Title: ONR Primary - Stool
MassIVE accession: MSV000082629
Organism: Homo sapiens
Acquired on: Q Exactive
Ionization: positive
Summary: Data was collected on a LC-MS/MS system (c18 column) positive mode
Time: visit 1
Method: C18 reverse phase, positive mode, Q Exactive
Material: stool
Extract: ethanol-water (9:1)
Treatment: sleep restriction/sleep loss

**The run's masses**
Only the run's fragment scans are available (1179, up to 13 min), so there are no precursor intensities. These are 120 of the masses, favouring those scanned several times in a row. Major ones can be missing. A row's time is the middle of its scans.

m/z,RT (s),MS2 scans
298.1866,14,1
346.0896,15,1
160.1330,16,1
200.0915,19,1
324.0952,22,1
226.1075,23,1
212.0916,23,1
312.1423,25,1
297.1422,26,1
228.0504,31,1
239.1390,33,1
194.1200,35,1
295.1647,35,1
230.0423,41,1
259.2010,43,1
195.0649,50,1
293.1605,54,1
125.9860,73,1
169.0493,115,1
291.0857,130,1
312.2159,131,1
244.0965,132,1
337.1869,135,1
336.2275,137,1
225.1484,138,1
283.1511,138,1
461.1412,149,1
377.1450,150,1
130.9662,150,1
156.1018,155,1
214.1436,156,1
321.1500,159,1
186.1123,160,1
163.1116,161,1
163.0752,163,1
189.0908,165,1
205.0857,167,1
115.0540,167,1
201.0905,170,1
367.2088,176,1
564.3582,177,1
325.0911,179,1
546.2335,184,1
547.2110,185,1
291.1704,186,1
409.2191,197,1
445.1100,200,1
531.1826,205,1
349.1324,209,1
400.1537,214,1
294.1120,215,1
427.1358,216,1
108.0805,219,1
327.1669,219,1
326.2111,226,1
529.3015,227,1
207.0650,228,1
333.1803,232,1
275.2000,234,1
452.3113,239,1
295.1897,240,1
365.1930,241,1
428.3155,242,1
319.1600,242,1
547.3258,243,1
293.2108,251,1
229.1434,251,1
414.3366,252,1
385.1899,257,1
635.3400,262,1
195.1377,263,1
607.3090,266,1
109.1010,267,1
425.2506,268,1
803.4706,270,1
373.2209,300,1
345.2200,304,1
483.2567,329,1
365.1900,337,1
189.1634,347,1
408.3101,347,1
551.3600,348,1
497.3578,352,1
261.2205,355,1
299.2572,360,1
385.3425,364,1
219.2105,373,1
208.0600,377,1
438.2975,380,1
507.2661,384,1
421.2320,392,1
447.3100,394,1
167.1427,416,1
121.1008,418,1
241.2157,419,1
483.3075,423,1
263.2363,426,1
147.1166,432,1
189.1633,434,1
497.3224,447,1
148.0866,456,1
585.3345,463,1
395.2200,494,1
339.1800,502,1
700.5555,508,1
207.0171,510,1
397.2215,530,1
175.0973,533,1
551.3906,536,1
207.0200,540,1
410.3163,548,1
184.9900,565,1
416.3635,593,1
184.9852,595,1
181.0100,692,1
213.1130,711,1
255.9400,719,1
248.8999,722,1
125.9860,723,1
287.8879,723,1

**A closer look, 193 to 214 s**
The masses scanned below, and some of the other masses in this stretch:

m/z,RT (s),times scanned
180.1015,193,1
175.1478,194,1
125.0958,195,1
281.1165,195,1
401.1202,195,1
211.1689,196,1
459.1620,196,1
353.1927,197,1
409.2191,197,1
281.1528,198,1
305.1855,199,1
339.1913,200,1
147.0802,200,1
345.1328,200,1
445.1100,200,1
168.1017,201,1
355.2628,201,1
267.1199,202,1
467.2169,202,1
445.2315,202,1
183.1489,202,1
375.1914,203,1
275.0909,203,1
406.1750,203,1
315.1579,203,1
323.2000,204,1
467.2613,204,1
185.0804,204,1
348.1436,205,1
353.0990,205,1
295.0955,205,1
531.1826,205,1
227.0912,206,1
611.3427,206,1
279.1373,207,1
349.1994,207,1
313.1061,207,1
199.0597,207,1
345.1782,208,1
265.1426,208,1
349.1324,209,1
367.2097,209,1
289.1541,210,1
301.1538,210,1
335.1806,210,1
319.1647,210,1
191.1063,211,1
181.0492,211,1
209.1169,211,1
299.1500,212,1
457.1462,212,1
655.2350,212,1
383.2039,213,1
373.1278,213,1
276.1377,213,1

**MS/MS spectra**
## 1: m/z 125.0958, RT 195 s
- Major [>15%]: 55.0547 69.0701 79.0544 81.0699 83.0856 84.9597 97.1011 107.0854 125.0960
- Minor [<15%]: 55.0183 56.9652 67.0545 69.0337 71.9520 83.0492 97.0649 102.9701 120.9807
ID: Likely formula C8H12O ([M+H]+, ion C8H13O+). Estimated probability 0.79.
Peaks:
m/z 55.0183 C3H3O+ (loss of C5H10)
m/z 55.0547 C4H7+ (loss of C4H6O)
m/z 67.0545 C5H7+ (loss of C3H6O)
m/z 69.0337 C4H5O+ (loss of C4H8)
m/z 69.0701 C5H9+ (loss of C3H4O)
m/z 79.0544 C6H7+ (loss of C2H6O)
m/z 81.0699 C6H9+ (loss of C2H4O)
m/z 83.0492 C5H7O+ (loss of C3H6)
m/z 83.0856 C6H11+ (loss of C2H2O)
m/z 97.0649 C6H9O+ (loss of C2H4)
m/z 97.1011 C7H13+ (loss of CO)
m/z 107.0854 C8H11+ (loss of H2O)
m/z 125.0960 C8H13O+ (precursor)

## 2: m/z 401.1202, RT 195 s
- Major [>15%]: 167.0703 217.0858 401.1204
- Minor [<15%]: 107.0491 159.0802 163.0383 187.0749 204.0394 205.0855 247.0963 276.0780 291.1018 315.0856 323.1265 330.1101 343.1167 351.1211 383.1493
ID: Likely metal adduct ion. Estimated probability 0.50.

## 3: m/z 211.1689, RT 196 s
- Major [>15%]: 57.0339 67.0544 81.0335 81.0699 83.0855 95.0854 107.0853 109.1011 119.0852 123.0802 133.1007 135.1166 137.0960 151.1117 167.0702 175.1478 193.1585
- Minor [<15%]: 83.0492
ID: Likely formula C13H22O2 ([M+H]+, ion C13H23O2+). Estimated probability 0.81.
Peaks:
m/z 57.0339 C3H5O+
m/z 67.0544 C5H7+
m/z 81.0335 C5H5O+
m/z 81.0699 C6H9+
m/z 83.0492 C5H7O+
m/z 83.0855 C6H11+
m/z 95.0854 C7H11+
m/z 107.0853 C8H11+
m/z 109.1011 C8H13+
m/z 123.0802 C8H11O+ (loss of C5H12O)
m/z 133.1007 C10H13+
m/z 135.1166 C10H15+ (loss of C3H8O2)
m/z 137.0960 C9H13O+ (loss of C4H10O)
m/z 151.1117 C10H15O+ (loss of C3H8O)
m/z 175.1478 C13H19+ (loss of 2 H2O)
m/z 193.1585 C13H21O+ (loss of H2O)

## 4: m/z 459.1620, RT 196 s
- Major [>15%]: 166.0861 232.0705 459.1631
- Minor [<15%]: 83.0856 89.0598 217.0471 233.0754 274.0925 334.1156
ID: [M+Na]+ of C22H28O9; best candidate, uncertain: COc1cc(C(O)C(CO)Oc2c(OC)cc(C=CCO)cc2OC)cc(OC)c1O. Estimated probability 0.53.
Candidates for C22H28O9 [M+Na]+, with the chance of each:
0.53 COc1cc(C(O)C(CO)Oc2c(OC)cc(C=CCO)cc2OC)cc(OC)c1O
0.47 something else
Peaks:
m/z 217.0471 C10H10NaO4+
m/z 232.0705 C11H13NaO4+•
m/z 459.1631 C22H28NaO9+ (precursor)

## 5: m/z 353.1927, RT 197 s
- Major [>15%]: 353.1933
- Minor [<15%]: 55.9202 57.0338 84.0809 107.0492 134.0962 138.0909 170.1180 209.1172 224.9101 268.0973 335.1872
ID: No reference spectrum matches. No formula scored well. Low-mass fragments fit 170.1180 C9H16NO2+, 138.0909 C8H12NO+, 134.0962 C9H12N+, 107.0492 C7H7O+, 84.0809 C5H10N+, 57.0338 C3H5O+. Possible markers: 84.0809 (lysine or pipecolate immonium).

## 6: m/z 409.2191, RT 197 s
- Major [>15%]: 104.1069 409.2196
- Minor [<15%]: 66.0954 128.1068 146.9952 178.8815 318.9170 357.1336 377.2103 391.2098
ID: Tentative composition C20H34NaO7+. This scan alone may not settle the call.

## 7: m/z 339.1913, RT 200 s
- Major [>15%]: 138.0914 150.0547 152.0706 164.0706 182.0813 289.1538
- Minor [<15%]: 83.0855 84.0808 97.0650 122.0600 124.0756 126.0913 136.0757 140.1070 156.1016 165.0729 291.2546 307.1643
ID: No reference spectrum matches. Candidate ion formulas, none certain: C17H27N2O5+, score 0.38. Low-mass fragments fit 156.1016 C8H14NO2+, 152.0706 C8H10NO2+, 140.1070 C8H14NO+, 138.0914 C8H12NO+, 136.0757 C8H10NO+, 126.0913 C7H12NO+, 124.0756 C7H10NO+, 122.0600 C7H8NO+, 97.0650 C6H9O+, 84.0808 C5H10N+, 83.0855 C6H11+.

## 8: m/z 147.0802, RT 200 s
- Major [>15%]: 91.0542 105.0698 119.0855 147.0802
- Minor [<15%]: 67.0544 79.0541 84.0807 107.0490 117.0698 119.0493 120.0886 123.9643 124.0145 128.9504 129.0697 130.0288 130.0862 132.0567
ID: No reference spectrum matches. No formula scored well. Mass differences fit H2O to 129.0697, CO to 119.0855, C2H4 to 119.0493, C2H2O to 105.0698. Low-mass fragments fit 129.0697 C10H9+, 119.0855 C9H11+, 107.0490 C7H7O+, 105.0698 C8H9+, 91.0542 C7H7+, 84.0807 C5H10N+. Possible markers: 91.0542 (benzyl or tropylium), 84.0807 (lysine or pipecolate immonium).

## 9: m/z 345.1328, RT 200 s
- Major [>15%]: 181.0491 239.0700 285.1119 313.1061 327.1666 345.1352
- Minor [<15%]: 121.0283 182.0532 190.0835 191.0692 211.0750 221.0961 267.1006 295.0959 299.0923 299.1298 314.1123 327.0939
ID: Tentative composition C19H21O6+. Estimated probability 0.83.
Peaks:
m/z 121.0283 C7H5O2+
m/z 181.0491 C9H9O4+
m/z 191.0692 C11H11O3+
m/z 211.0750 C14H11O2+
m/z 221.0961 C16H13O+
m/z 239.0700 C15H11O3+
m/z 267.1006 C17H15O3+ (loss of C2H6O3)
m/z 285.1119 C17H17O4+ (loss of C2H4O2)
m/z 295.0959 C18H15O4+
m/z 299.0923 C17H15O5+ (loss of C2H6O)
m/z 313.1061 C18H17O5+ (loss of CH4O)
m/z 345.1352 C19H21O6+ (precursor)

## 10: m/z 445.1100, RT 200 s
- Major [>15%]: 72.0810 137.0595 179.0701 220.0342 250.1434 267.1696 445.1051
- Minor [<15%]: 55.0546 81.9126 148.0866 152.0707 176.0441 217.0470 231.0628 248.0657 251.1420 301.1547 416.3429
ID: The ion is C20H22NaO10+. This scan alone may not settle the call. Much of the strong signal is not assigned to this ion.

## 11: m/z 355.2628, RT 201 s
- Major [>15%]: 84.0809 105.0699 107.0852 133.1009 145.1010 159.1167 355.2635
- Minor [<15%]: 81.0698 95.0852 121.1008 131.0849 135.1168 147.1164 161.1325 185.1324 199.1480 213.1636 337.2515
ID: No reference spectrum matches. No formula scored well. Mass differences fit H2O to 337.2515. Low-mass fragments fit 161.1325 C12H17+, 159.1167 C12H15+, 147.1164 C11H15+, 145.1010 C11H13+, 135.1168 C10H15+, 133.1009 C10H13+, 131.0849 C10H11+, 121.1008 C9H13+, 107.0852 C8H11+, 105.0699 C8H9+, 95.0852 C7H11+, 84.0809 C5H10N+, 81.0698 C6H9+. Possible markers: 84.0809 (lysine or pipecolate immonium).

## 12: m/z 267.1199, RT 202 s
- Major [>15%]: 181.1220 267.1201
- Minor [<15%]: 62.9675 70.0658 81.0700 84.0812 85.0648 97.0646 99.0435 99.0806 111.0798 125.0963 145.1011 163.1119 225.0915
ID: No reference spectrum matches. No formula scored well. Low-mass fragments fit 125.0963 C8H13O+, 99.0806 C6H11O+, 97.0646 C6H9O+, 85.0648 C5H9O+, 81.0700 C6H9+.

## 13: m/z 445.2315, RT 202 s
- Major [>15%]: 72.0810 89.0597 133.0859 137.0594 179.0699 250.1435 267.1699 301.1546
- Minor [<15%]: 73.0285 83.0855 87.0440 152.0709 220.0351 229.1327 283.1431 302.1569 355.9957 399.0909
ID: [M+H]+ of C24H32N2O6; best candidate, uncertain: JBIR-94, COc1cc(CCC(=O)NCCCCNC(=O)CCc2ccc(O)c(OC)c2)ccc1O. Estimated probability 0.64.
Candidates for C24H32N2O6 [M+H]+, with the chance of each:
0.64 JBIR-94, COc1cc(CCC(=O)NCCCCNC(=O)CCc2ccc(O)c(OC)c2)ccc1O
0.36 something else
Peaks:
m/z 72.0810 C4H10N+
m/z 73.0285 C3H5O2+
m/z 83.0855 C6H11+
m/z 87.0440 C4H7O2+
m/z 137.0594 C8H9O2+
m/z 152.0709 C8H10NO2+
m/z 179.0699 C10H11O3+
m/z 229.1327 C14H17N2O+
m/z 250.1435 C14H20NO3+
m/z 267.1699 C14H23N2O3+
m/z 283.1431 C17H19N2O2+
m/z 301.1546 C17H21N2O3+

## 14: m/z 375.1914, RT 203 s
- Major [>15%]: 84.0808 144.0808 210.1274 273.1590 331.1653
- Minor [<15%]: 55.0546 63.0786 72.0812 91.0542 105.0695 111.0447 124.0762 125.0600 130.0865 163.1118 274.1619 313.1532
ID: Tentative composition C20H27N2O5+. Estimated probability 0.67.
Peaks:
m/z 84.0808 C5H10N+
m/z 130.0865 C6H12NO2+
m/z 144.0808 C10H10N+
m/z 210.1274 C15H16N+
m/z 273.1590 C16H21N2O2+
m/z 313.1532 C18H21N2O3+ (loss of C2H6O2)
m/z 331.1653 C18H23N2O4+ (loss of C2H4O)

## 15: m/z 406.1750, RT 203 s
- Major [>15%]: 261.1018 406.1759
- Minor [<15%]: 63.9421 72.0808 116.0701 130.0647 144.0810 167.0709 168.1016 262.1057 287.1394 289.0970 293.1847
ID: Likely formula C23H23N3O4 ([M+H]+, ion C23H24N3O4+). Estimated probability 0.75. Likely class: Carboxylic acids and derivatives. This scan alone may not settle the call.
Peaks:
m/z 116.0701 C5H10NO2+
m/z 130.0647 C9H8N+
m/z 144.0810 C10H10N+
m/z 167.0709 C9H11O3+
m/z 168.1016 C9H14NO2+
m/z 261.1018 C17H13N2O+
m/z 289.0970 C18H13N2O2+
m/z 406.1759 C23H24N3O4+ (precursor)

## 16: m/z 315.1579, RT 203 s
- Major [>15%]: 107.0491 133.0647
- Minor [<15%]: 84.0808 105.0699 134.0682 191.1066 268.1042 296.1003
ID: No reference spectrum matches. No formula scored well. Low-mass fragments fit 107.0491 C7H7O+, 84.0808 C5H10N+.

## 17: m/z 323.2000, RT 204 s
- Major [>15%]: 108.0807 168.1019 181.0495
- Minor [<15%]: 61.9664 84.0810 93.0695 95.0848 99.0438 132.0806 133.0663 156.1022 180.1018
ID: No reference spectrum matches. No formula scored well. Low-mass fragments fit 132.0806 C9H10N+, 108.0807 C7H10N+, 99.0438 C5H7O2+, 95.0848 C7H11+, 93.0695 C7H9+, 84.0810 C5H10N+.

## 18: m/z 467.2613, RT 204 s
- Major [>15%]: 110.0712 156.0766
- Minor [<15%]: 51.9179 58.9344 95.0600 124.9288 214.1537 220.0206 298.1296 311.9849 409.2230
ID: Tentative composition C23H40NaO8+. This scan alone may not settle the call. Estimated probability 0.77.

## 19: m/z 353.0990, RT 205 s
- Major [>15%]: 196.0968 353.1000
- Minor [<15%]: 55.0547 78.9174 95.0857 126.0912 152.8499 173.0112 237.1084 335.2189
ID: The ion is C18H18NaO6+. This ion alone may not settle the call.

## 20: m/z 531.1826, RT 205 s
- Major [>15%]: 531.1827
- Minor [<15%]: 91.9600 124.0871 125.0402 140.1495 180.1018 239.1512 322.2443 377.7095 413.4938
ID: Tentative composition C25H32NaO11+. This scan alone may not settle the call.

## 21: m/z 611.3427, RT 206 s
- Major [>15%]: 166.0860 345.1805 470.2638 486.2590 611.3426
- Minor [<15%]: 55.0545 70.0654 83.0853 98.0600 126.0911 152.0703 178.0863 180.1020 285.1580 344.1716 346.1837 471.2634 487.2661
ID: Likely formula C33H46N4O7 ([M+H]+, ion C33H47N4O7+). Estimated probability 0.86. Likely class: Tetrapyrroles and derivatives.
Candidates for C33H46N4O7 [M+H]+, with the chance of each:
0.09 CCC1C(C=C2NC(Cc3[nH]c(CC4NC(=O)C(C(C)O)=C4C)c(C)c3CCC(=O)O)=C(CCC(=O)O)C2C)NC(=O)C1C
0.07 CCC1C(CC2=NC(Cc3[nH]c(CC4NC(=O)C(CCO)=C4C)c(C)c3CCC(=O)O)C(CCC(=O)O)=C2C)NC(=O)C1C (in silico)
0.04 CCC1=C(C)C(Cc2[nH]c(Cc3[nH]c(CC4NC(=O)C(C)C4CCO)c(C)c3CCC(=O)O)c(CCC(=O)O)c2C)NC1=O (in silico)
0.80 something else
Peaks:
m/z 70.0654 C4H8N+
m/z 83.0853 C6H11+
m/z 98.0600 C5H8NO+
m/z 126.0911 C7H12NO+
m/z 166.0860 C9H12NO2+
m/z 180.1020 C10H14NO2+
m/z 345.1805 C19H25N2O4+
m/z 470.2638 C26H36N3O5+
m/z 486.2590 C26H36N3O6+
m/z 611.3426 C33H47N4O7+ (precursor)

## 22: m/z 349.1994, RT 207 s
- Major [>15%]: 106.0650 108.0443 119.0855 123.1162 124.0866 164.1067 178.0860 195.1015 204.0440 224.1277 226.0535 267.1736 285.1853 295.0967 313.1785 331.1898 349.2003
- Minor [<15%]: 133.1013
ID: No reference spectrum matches. No formula scored well. Mass differences fit H2O to 331.1898, 2 H2O to 313.1785. Low-mass fragments fit 164.1067 C10H14NO+, 133.1013 C10H13+, 124.0866 C6H10N3+, 123.1162 C9H15+, 119.0855 C9H11+, 108.0443 C6H6NO+, 106.0650 C7H8N+.

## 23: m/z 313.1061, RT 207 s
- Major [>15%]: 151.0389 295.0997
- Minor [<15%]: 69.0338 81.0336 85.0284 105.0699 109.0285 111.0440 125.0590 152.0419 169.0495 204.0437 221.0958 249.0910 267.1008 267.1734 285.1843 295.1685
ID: Likely formula C18H16O5 ([M+H]+, ion C18H17O5+). Estimated probability 0.82.
Peaks:
m/z 69.0338 C4H5O+
m/z 81.0336 C5H5O+
m/z 85.0284 C4H5O2+
m/z 105.0699 C8H9+
m/z 109.0285 C6H5O2+
m/z 151.0389 C8H7O3+
m/z 169.0495 C8H9O4+
m/z 221.0958 C16H13O+ (loss of C2H4O4)
m/z 249.0910 C17H13O2+ (loss of CH2O2 + H2O)
m/z 267.1008 C17H15O3+ (loss of CH2O2)

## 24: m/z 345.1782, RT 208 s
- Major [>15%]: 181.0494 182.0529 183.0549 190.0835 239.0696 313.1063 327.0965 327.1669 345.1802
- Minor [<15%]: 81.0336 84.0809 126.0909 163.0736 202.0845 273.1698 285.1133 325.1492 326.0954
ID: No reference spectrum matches. No formula scored well. Low-mass fragments fit 126.0909 C7H12NO+, 84.0809 C5H10N+, 81.0336 C5H5O+.

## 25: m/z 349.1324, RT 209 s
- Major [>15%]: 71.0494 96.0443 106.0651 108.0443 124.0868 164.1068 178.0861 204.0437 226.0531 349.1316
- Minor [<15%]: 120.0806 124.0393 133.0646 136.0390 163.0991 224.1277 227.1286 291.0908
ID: [M+H]+ of C16H20N4O3S; a weak lead is Cc1cc(C)nc(NS(=O)(=O)c2ccc(NC(=O)C(C)C)cc2)n1 or something close to it. Estimated probability 0.51. Likely class: Benzene and substituted derivatives.
Peaks:
m/z 71.0494 C4H7O+
m/z 96.0443 C5H6NO+
m/z 106.0651 C7H8N+
m/z 108.0443 C6H6NO+
m/z 120.0806 C8H10N+
m/z 124.0393 C6H6NO2+
m/z 124.0868 C6H10N3+
m/z 133.0646 C9H9O+
m/z 136.0390 C7H6NO2+
m/z 163.0991 C10H13NO+•
m/z 164.1068 C10H14NO+
m/z 178.0861 C10H12NO2+
m/z 224.1277 C12H18NO3+
m/z 226.0531 C10H12NO3S+
m/z 227.1286 C13H15N4+
m/z 291.0908 C13H15N4O2S+ (loss of C3H6O)
m/z 349.1316 C16H21N4O3S+ (precursor)

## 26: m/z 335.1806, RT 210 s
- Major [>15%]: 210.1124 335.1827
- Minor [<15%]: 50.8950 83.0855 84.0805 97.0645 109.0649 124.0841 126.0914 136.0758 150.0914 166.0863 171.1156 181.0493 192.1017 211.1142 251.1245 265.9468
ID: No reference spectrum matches. Candidate ion formulas, none certain: C14H27N2O7+, score 0.67. Under C14H27N2O7+: assigned ions: 251.1245 C9H19N2O6+, 210.1124 C11H16NO3+, 192.1017 C11H14NO2+, 181.0493 C9H9O4+, 166.0863 C9H12NO2+, 150.0914 C9H12NO+, 136.0758 C8H10NO+, 126.0914 C7H12NO+, 109.0649 C7H9O+, 97.0645 C6H9O+, 84.0805 C5H10N+, 83.0855 C6H11+.

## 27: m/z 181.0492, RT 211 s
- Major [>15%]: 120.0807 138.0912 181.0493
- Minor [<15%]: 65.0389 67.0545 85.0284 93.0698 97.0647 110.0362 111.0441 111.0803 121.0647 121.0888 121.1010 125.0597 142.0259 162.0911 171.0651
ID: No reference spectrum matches. No formula scored well. Low-mass fragments fit 125.0597 C7H9O2+, 121.0647 C8H9O+, 111.0441 C6H7O2+, 93.0698 C7H9+, 85.0284 C4H5O2+, 67.0545 C5H7+, 65.0389 C5H5+.

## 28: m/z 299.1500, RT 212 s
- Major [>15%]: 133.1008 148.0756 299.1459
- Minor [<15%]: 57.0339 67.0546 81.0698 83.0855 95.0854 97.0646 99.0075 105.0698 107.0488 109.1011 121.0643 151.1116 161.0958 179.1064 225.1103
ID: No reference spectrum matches. Candidate ion formulas, none certain: C16H19N4O2+, score 0.69. The first would be C16H18N4O2 as [M+H]+. Under C16H19N4O2+: assigned product ions: 179.1064 C11H15O2+, 161.0958 C11H13O+, 151.1116 C10H15O+, 148.0756 C9H10NO+, 133.1008 C10H13+, 121.0643 C8H9O+, 109.1011 C8H13+, 107.0488 C7H7O+, 105.0698 C8H9+, 97.0646 C6H9O+, 95.0854 C7H11+, 83.0855 C6H11+, 81.0698 C6H9+, 67.0546 C5H7+, 57.0339 C3H5O+.

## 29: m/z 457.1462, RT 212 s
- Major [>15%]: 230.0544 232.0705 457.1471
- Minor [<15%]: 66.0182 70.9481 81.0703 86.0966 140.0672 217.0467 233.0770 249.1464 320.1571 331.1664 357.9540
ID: Likely formula C22H26O9 ([M+Na]+, ion C22H26NaO9+). Estimated probability 0.90.
Candidates for C22H26O9 [M+Na]+, with the chance of each:
0.12 COc1cc(C(=O)C(CO)Oc2c(OC)cc(C=CCO)cc2OC)cc(OC)c1O (in silico)
0.05 COc1cc(C(O)C(CO)Oc2c(OC)cc(C=CCO)cc2OC)cc2c1OCO2 (in silico)
0.83 something else
Peaks:
m/z 217.0467 C10H10NaO4+
m/z 230.0544 C11H11NaO4+•
m/z 232.0705 C11H13NaO4+•
m/z 457.1471 C22H26NaO9+ (precursor)

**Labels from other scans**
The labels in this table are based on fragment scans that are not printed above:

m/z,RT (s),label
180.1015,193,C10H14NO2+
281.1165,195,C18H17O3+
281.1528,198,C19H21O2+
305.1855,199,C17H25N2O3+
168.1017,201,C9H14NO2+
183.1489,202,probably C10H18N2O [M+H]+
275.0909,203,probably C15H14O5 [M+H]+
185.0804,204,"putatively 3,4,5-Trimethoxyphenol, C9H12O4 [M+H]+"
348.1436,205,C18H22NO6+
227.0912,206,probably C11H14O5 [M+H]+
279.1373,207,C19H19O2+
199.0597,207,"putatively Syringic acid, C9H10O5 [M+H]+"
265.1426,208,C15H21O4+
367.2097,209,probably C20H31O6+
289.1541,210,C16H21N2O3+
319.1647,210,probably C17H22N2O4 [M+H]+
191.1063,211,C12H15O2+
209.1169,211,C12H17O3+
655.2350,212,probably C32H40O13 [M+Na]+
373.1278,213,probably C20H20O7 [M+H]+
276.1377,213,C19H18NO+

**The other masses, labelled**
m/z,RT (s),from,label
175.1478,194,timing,probably [M+H-2H2O]+ of the molecule that gives 211.1689 (C13H22O2)
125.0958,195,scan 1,probably C8H12O [M+H]+
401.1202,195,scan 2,probably a metal adduct ion
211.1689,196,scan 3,probably C13H22O2 [M+H]+
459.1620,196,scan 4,"tentatively COc1cc(C(O)C(CO)Oc2c(OC)cc(C=CCO)cc2OC)cc(OC)c1O, C22H28O9 [M+Na]+"
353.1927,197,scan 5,not assigned
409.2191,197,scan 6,tentatively C20H34NaO7+
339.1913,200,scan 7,not assigned
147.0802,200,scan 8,not assigned
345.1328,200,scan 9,tentatively C19H21O6+
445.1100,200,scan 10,probably C20H22NaO10+ (the spectrum may be mixed)
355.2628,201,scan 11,not assigned
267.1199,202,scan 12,not assigned
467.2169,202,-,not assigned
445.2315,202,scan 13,"tentatively JBIR-94, C24H32N2O6 [M+H]+"
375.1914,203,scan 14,tentatively C20H27N2O5+
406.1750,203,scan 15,probably C23H23N3O4 [M+H]+
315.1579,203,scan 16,not assigned
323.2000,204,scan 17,not assigned
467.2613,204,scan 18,tentatively C23H40NaO8+
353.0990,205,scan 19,probably C18H18NaO6+
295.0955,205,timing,probably [M+H-H2O]+ of the molecule that gives 313.1061 (C18H16O5)
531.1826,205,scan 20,tentatively C25H32NaO11+
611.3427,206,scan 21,probably C33H46N4O7 [M+H]+
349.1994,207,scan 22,not assigned
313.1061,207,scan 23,probably C18H16O5 [M+H]+
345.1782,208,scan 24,not assigned
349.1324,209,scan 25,"tentatively Cc1cc(C)nc(NS(=O)(=O)c2ccc(NC(=O)C(C)C)cc2)n1 or an isomer, C16H20N4O3S [M+H]+"
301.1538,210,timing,probably [M+H-H2O]+ of the molecule that gives 319.1647 (C17H22N2O4)
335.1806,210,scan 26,not assigned
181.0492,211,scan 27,not assigned
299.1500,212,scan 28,not assigned
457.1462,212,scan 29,probably C22H26O9 [M+Na]+
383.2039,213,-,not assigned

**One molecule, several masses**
- At 196 s, 2 masses probably come from one molecule, C13H22O2: 211.1689 [M+H]+ and 175.1478 [M+H-2H2O]+.
- At 207 s, 2 masses probably come from one molecule, C18H16O5: 313.1061 [M+H]+ and 295.0955 [M+H-H2O]+.
- At 210 s, 2 masses probably come from one molecule, C17H22N2O4: 319.1647 [M+H]+ and 301.1538 [M+H-H2O]+.